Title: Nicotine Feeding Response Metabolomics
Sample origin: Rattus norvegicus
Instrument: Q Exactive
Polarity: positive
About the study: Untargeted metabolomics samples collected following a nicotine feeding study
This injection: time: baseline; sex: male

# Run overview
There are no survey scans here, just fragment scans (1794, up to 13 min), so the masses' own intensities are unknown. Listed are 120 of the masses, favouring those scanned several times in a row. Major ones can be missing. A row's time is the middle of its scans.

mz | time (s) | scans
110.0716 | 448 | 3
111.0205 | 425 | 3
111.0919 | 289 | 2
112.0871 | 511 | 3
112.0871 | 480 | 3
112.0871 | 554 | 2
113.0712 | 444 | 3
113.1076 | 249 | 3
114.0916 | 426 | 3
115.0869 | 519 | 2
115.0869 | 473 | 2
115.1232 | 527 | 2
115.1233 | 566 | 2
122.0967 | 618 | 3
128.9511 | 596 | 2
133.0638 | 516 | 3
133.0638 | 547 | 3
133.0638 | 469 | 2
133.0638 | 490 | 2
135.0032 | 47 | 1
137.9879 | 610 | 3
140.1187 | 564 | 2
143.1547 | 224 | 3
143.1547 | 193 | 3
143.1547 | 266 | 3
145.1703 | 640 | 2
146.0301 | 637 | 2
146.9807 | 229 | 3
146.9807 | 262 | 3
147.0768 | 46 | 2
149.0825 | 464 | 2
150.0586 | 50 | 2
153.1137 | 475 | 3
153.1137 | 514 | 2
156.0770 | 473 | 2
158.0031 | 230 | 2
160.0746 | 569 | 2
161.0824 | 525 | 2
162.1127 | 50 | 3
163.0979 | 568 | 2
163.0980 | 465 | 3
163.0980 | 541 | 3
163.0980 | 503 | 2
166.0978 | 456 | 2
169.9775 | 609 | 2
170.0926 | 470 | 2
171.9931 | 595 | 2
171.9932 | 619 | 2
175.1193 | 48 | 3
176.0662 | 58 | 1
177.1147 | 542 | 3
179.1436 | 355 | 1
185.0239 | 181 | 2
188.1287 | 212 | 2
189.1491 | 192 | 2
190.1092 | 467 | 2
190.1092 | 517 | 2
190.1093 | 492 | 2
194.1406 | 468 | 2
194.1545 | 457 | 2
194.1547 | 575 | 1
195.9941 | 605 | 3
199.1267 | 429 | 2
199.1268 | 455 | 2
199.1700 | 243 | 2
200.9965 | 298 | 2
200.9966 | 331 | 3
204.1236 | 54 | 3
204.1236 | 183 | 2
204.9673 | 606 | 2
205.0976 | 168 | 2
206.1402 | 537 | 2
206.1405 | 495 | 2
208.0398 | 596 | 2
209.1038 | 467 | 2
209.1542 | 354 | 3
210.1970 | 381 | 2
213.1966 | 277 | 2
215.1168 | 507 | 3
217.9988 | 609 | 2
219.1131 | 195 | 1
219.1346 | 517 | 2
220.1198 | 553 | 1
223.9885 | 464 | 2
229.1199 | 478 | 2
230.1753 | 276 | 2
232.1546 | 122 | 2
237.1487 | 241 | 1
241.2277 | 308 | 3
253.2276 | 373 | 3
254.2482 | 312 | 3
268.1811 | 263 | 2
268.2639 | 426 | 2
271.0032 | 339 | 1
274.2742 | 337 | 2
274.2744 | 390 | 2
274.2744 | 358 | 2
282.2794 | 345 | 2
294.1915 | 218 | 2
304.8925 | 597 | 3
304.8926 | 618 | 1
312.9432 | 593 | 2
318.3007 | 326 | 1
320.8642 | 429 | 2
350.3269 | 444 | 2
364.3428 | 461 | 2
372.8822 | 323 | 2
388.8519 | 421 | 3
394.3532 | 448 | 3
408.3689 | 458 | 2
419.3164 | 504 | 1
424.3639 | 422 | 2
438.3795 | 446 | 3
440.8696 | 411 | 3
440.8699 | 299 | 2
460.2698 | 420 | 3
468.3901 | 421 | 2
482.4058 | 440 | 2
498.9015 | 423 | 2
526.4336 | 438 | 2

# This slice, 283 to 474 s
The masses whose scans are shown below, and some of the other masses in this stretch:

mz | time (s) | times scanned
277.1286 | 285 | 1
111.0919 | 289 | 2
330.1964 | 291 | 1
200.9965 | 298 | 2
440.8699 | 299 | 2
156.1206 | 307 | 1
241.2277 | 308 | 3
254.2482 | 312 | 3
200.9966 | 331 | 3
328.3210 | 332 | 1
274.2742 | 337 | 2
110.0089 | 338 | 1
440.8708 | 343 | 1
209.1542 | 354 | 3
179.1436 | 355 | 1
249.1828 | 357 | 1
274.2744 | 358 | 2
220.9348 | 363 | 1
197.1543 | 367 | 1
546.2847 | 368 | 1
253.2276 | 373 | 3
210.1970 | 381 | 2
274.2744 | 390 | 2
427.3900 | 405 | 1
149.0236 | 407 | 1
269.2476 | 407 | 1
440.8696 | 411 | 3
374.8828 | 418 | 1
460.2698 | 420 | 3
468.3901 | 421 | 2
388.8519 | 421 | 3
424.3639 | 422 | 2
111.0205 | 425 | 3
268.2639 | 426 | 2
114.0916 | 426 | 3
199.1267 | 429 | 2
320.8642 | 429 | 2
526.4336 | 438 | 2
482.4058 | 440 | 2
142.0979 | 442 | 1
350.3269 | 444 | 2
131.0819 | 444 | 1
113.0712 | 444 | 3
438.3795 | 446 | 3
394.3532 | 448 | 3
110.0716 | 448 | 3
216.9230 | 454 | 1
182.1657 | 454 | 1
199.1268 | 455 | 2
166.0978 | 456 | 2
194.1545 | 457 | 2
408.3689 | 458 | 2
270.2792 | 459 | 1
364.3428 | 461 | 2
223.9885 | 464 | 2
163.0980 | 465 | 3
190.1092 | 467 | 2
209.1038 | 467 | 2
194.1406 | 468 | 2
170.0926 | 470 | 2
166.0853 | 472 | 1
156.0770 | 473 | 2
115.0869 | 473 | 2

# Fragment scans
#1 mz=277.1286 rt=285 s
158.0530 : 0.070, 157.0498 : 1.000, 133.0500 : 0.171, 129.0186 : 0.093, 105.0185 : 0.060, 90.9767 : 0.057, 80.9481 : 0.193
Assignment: Likely Triethyl citrate, CCOC(=O)CC(O)(CC(=O)OCC)C(=O)OCC (C12H20O7, [M+H]+).
Peak assignments: m/z 105.0185 C3H5O4+; m/z 129.0186 C5H5O4+; m/z 133.0500 C5H9O4+; m/z 157.0498 C7H9O4+
Structure candidates for C12H20O7 [M+H]+, most likely first: Triethyl citrate, CCOC(=O)CC(O)(CC(=O)OCC)C(=O)OCC, p=0.85; something else, p=0.15

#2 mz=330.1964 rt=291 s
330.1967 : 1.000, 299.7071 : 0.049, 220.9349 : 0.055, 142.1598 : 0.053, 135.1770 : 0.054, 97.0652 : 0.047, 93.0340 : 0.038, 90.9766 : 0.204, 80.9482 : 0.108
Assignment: Small ions: 142.1598 C9H20N+, 97.0652 C6H9O+, 93.0340 C6H5O+.

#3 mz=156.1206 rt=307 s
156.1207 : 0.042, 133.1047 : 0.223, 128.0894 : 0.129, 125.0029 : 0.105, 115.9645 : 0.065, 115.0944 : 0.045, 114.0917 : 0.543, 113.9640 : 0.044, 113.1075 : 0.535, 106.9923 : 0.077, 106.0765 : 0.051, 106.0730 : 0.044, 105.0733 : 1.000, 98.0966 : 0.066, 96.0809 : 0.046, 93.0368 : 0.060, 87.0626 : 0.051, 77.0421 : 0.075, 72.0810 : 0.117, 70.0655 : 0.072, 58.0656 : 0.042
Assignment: Neutral losses: C2H4 to 128.0894.

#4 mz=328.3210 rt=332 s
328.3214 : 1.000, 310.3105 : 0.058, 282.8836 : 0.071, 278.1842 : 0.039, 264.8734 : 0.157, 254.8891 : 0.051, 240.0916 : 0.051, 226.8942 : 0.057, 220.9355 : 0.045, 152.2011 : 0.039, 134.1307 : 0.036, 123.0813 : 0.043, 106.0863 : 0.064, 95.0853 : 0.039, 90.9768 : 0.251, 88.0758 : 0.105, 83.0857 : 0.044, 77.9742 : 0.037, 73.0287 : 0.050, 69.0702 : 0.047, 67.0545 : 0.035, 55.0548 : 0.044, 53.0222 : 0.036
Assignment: Neutral losses: H2O to 310.3105. Small ions: 123.0813 C8H11O+, 106.0863 C4H12NO2+, 95.0853 C7H11+, 88.0758 C4H10NO+, 83.0857 C6H11+, 73.0287 C3H5O2+, 69.0702 C5H9+, 67.0545 C5H7+, 55.0548 C4H7+.

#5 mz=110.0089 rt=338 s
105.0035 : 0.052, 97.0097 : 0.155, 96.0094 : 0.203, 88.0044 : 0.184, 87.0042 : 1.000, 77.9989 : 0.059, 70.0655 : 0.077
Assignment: Reads as magnesium adduct ion (MgC3H4NO2+).

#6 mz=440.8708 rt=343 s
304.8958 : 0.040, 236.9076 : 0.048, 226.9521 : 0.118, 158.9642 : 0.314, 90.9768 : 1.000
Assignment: Reads as inorganic or metal-containing ion.

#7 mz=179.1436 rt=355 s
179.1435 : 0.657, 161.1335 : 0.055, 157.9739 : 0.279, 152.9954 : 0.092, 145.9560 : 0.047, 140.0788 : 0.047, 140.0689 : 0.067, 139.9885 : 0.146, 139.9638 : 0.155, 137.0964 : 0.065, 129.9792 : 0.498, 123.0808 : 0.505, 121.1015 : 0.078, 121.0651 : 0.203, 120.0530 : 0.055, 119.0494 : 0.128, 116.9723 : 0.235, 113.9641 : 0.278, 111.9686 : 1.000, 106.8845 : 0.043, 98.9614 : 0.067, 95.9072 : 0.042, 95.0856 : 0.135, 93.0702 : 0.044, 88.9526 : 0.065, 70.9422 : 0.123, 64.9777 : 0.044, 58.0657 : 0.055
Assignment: Ion formula C12H19O+; adduct and structure open. A better scan would help confirm this. Much of the strong signal is not assigned to this ion.

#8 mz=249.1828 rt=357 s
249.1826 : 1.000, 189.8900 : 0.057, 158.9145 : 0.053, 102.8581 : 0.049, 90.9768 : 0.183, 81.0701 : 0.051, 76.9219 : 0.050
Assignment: Ion formula C14H26NaO2+; adduct and structure open. Another ion of the same compound would help confirm this.

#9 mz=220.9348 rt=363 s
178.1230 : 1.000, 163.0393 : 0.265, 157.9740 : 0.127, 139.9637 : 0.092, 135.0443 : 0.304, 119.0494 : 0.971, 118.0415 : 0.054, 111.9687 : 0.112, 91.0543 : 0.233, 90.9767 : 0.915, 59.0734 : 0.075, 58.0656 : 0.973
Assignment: Unknown.

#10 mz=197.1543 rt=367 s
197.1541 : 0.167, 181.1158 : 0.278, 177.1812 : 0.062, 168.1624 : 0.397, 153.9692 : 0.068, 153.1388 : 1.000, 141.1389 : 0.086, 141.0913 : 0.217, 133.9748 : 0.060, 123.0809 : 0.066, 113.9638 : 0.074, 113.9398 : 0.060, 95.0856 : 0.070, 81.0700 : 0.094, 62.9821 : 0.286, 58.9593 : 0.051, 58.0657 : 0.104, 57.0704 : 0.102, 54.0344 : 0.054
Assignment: Tentative composition C12H21O2+. The call may need more than this one scan. Much of the strong signal is not assigned to this ion.

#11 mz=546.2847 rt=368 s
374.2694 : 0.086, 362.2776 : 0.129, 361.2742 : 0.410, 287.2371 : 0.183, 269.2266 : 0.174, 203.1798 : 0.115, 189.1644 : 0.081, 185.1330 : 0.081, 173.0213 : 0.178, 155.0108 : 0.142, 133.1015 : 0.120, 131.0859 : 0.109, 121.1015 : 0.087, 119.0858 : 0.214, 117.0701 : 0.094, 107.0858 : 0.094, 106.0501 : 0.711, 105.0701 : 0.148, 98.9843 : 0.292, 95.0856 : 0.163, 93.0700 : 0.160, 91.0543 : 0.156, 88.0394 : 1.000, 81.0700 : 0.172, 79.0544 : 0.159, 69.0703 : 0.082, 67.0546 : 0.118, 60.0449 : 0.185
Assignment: A weak lead: LPS 20:4, C26H44NO9P, [M+H]+.
Peak assignments: m/z 60.0449 C2H6NO+; m/z 67.0546 C5H7+; m/z 69.0703 C5H9+; m/z 79.0544 C6H7+; m/z 81.0700 C6H9+; m/z 88.0394 C3H6NO2+; m/z 91.0543 C7H7+; m/z 93.0700 C7H9+; m/z 95.0856 C7H11+; m/z 98.9843 H4O4P+; m/z 105.0701 C8H9+; m/z 106.0501 C3H8NO3+; m/z 107.0858 C8H11+; m/z 117.0701 C9H9+; m/z 119.0858 C9H11+; m/z 121.1015 C9H13+; m/z 131.0859 C10H11+; m/z 133.1015 C10H13+; m/z 155.0108 C3H8O5P+; m/z 173.0213 C3H10O6P+; m/z 185.1330 C14H17+; m/z 189.1644 C14H21+; m/z 203.1798 C15H23+; m/z 269.2266 C20H29+; m/z 287.2371 C20H31O+; m/z 361.2742 C23H37O3+; m/z 374.2694 C23H36NO3+

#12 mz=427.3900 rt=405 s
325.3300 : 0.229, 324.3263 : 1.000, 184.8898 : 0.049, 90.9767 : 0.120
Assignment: [M+H]+ of C25H50N2O3; a weak lead is carboxymethyl-dimethyl-[3-(octadecanoylamino)propyl]azanium, CCCCCCCCCCCCCCCCCC(=O)NCCC[N+](C)(C)CC(=O)[O-] or something close to it.
Peak assignments: m/z 324.3263 C21H42NO+

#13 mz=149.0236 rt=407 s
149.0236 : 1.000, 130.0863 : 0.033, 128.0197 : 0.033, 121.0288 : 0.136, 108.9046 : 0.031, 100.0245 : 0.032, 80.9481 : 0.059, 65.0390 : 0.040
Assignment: Ion formula C8H5O3+; adduct and structure open. Possibly formed in the source.

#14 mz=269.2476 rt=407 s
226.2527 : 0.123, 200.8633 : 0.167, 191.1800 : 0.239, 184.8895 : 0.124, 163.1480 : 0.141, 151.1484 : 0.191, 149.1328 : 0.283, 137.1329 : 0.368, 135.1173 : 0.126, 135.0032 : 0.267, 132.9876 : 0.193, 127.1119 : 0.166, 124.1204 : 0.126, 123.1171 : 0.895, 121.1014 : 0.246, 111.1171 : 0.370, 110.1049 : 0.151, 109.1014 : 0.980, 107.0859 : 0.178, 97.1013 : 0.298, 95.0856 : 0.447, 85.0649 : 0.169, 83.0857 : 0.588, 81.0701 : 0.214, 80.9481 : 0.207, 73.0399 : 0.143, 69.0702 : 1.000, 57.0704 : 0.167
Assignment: Likely formula C17H32O2 ([M+H]+, ion C17H33O2+).
Peak assignments: m/z 57.0704 C4H9+; m/z 69.0702 C5H9+; m/z 81.0701 C6H9+; m/z 83.0857 C6H11+; m/z 85.0649 C5H9O+; m/z 95.0856 C7H11+; m/z 97.1013 C7H13+; m/z 107.0859 C8H11+; m/z 109.1014 C8H13+; m/z 111.1171 C8H15+; m/z 121.1014 C9H13+; m/z 123.1171 C9H15+; m/z 127.1119 C8H15O+; m/z 135.1173 C10H15+; m/z 137.1329 C10H17+; m/z 151.1484 C11H19+; m/z 191.1800 C14H23+
Structure candidates for C17H32O2 [M+H]+, most likely first: CC(O)CC1C(C)(O)CCC2C(C)(C)CCCC21C, p=0.16; something else, p=0.84

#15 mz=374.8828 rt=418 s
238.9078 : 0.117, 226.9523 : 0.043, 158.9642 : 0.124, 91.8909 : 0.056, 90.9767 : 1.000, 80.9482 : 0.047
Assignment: Reads as inorganic or metal-containing ion.

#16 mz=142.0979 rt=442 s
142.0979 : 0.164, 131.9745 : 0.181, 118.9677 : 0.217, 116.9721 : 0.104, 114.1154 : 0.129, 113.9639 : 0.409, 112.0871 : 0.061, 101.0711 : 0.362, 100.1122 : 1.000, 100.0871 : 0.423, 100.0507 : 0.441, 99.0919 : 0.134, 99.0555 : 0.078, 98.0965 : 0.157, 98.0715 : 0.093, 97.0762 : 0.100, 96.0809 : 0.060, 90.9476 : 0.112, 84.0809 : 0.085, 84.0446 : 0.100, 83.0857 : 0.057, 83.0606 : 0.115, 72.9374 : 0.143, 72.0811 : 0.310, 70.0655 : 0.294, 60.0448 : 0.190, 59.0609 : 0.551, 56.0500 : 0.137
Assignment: Ion formula C6H12N3O+; adduct and structure open.
Peak assignments: m/z 56.0500 C3H6N+ (C3H6N2O lost); m/z 59.0609 C2H7N2+ (C4H5NO lost); m/z 60.0448 C2H6NO+ (C4H6N2 lost); m/z 70.0655 C4H8N+ (C2H4N2O lost); m/z 72.0811 C4H10N+ (C2H2N2O lost); m/z 83.0606 C4H7N2+ (C2H5NO lost); m/z 84.0446 C4H6NO+ (C2H6N2 lost); m/z 84.0809 C5H10N+ (CH2N2O lost); m/z 97.0762 C5H9N2+ (CH3NO lost); m/z 98.0715 C4H8N3+ (C2H4O lost); m/z 99.0555 C4H7N2O+ (C2H5N lost); m/z 99.0919 C5H11N2+ (HNCO lost); m/z 100.0507 C3H6N3O+ (C3H6 lost); m/z 100.0871 C4H10N3+ (C2H2O lost); m/z 101.0711 C4H9N2O+ (C2H3N lost); m/z 112.0871 C5H10N3+ (CH2O lost); m/z 142.0979 precursor

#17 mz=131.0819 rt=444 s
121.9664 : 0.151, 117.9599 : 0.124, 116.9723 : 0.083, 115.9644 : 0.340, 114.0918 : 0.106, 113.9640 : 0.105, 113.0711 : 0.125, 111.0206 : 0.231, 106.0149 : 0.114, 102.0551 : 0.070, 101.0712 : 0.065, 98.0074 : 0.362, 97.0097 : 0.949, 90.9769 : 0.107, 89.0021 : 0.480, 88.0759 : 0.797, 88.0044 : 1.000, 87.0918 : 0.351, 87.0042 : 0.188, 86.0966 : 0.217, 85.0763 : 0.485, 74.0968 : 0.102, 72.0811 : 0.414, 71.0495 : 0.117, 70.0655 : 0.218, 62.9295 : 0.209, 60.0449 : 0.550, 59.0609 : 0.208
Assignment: Likely formula C5H10N2O2 ([M+H]+, ion C5H11N2O2+). Much of the strong signal is not assigned to this ion.

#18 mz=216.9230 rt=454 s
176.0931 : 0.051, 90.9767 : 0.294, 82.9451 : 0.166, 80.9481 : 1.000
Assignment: Reads as inorganic or metal-containing ion.

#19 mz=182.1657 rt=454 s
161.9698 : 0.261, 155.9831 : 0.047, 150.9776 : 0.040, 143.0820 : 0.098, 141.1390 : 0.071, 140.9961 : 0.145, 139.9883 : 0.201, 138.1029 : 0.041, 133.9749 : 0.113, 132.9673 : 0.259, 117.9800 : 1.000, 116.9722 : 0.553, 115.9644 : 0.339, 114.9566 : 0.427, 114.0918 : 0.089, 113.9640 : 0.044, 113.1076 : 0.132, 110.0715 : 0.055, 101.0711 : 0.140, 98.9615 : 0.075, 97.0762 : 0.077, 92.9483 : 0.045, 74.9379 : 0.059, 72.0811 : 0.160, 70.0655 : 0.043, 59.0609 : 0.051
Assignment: Small ions: 141.1390 C8H17N2+, 113.1076 C6H13N2+, 110.0715 C5H8N3+, 97.0762 C5H9N2+, 72.0811 C4H10N+, 59.0609 C2H7N2+.

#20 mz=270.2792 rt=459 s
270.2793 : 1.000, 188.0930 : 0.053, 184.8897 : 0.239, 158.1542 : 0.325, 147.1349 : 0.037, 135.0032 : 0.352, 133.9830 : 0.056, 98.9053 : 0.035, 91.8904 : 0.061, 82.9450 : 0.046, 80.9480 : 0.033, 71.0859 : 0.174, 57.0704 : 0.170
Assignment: Ion formula C17H36NO+; adduct and structure open. A better scan would help confirm this.

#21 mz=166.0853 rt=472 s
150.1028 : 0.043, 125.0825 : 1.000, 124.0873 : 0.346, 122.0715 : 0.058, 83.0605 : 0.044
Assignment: Small ions: 125.0825 C5H9N4+, 124.0873 C6H10N3+, 122.0715 C6H8N3+.

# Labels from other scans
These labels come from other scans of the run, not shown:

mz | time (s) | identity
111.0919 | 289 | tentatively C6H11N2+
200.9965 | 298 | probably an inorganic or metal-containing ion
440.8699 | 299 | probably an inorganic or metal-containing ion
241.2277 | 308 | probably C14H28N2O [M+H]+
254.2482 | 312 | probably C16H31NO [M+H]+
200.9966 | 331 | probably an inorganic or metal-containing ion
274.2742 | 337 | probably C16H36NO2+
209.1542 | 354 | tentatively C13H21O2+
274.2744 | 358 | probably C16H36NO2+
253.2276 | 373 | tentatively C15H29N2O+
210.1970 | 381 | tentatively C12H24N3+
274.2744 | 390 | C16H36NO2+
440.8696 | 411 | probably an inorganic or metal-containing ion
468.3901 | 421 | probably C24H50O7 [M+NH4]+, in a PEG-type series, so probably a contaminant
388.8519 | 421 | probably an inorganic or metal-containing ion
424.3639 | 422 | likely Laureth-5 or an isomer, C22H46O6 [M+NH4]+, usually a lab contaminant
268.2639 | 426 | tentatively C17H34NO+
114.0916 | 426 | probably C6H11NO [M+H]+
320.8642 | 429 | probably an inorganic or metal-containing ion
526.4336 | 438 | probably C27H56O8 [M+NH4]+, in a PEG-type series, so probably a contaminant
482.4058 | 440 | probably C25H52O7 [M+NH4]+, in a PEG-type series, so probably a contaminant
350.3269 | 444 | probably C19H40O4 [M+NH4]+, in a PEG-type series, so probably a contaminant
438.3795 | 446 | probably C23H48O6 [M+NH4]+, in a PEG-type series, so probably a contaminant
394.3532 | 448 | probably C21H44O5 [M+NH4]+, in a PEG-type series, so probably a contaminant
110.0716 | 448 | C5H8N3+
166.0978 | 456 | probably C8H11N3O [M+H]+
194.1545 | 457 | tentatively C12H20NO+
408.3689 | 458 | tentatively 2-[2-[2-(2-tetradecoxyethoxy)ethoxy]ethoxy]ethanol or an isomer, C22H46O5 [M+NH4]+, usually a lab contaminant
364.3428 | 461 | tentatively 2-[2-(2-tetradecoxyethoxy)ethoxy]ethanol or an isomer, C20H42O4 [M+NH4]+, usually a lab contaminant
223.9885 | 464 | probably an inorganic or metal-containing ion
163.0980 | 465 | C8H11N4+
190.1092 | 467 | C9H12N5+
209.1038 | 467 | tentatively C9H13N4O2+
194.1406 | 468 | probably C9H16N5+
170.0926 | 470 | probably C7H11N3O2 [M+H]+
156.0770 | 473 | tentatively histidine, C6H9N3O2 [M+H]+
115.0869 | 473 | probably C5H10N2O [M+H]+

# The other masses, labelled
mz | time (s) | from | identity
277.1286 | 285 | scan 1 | likely Triethyl citrate, C12H20O7 [M+H]+, usually a lab contaminant
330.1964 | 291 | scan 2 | not assigned
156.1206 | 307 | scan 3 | not assigned
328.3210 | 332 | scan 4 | not assigned
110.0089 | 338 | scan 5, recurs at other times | probably a magnesium adduct ion (perhaps background, or a peak's tail)
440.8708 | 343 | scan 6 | probably an inorganic or metal-containing ion
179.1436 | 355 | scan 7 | probably C12H19O+ (the spectrum may be mixed)
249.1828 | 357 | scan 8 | probably C14H26NaO2+
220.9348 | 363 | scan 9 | not assigned
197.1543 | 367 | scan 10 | tentatively C12H21O2+ (the spectrum may be mixed)
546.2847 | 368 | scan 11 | tentatively LPS 20:4, C26H44NO9P [M+H]+
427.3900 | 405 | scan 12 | tentatively carboxymethyl-dimethyl-[3-(octadecanoylamino)propyl]azanium or an isomer, C25H50N2O3 [M+H]+, usually a lab contaminant
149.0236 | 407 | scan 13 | probably C8H5O3+
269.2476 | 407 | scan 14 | probably C17H32O2 [M+H]+
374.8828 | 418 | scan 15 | probably an inorganic or metal-containing ion
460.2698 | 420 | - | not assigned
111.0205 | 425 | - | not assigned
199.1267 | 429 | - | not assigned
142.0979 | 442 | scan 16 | C6H12N3O+
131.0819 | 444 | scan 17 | probably C5H10N2O2 [M+H]+ (the spectrum may be mixed)
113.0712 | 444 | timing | probably [M+H-H2O]+ of the molecule that gives 131.0819 (C5H10N2O2)
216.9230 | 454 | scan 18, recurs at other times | probably an inorganic or metal-containing ion (perhaps background, or a peak's tail)
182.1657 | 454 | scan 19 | not assigned
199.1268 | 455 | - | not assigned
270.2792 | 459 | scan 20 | probably C17H36NO+
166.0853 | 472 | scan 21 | not assigned

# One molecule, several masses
- At 444 s, 2 masses probably come from one molecule, C5H10N2O2: 131.0819 [M+H]+ and 113.0712 [M+H-H2O]+.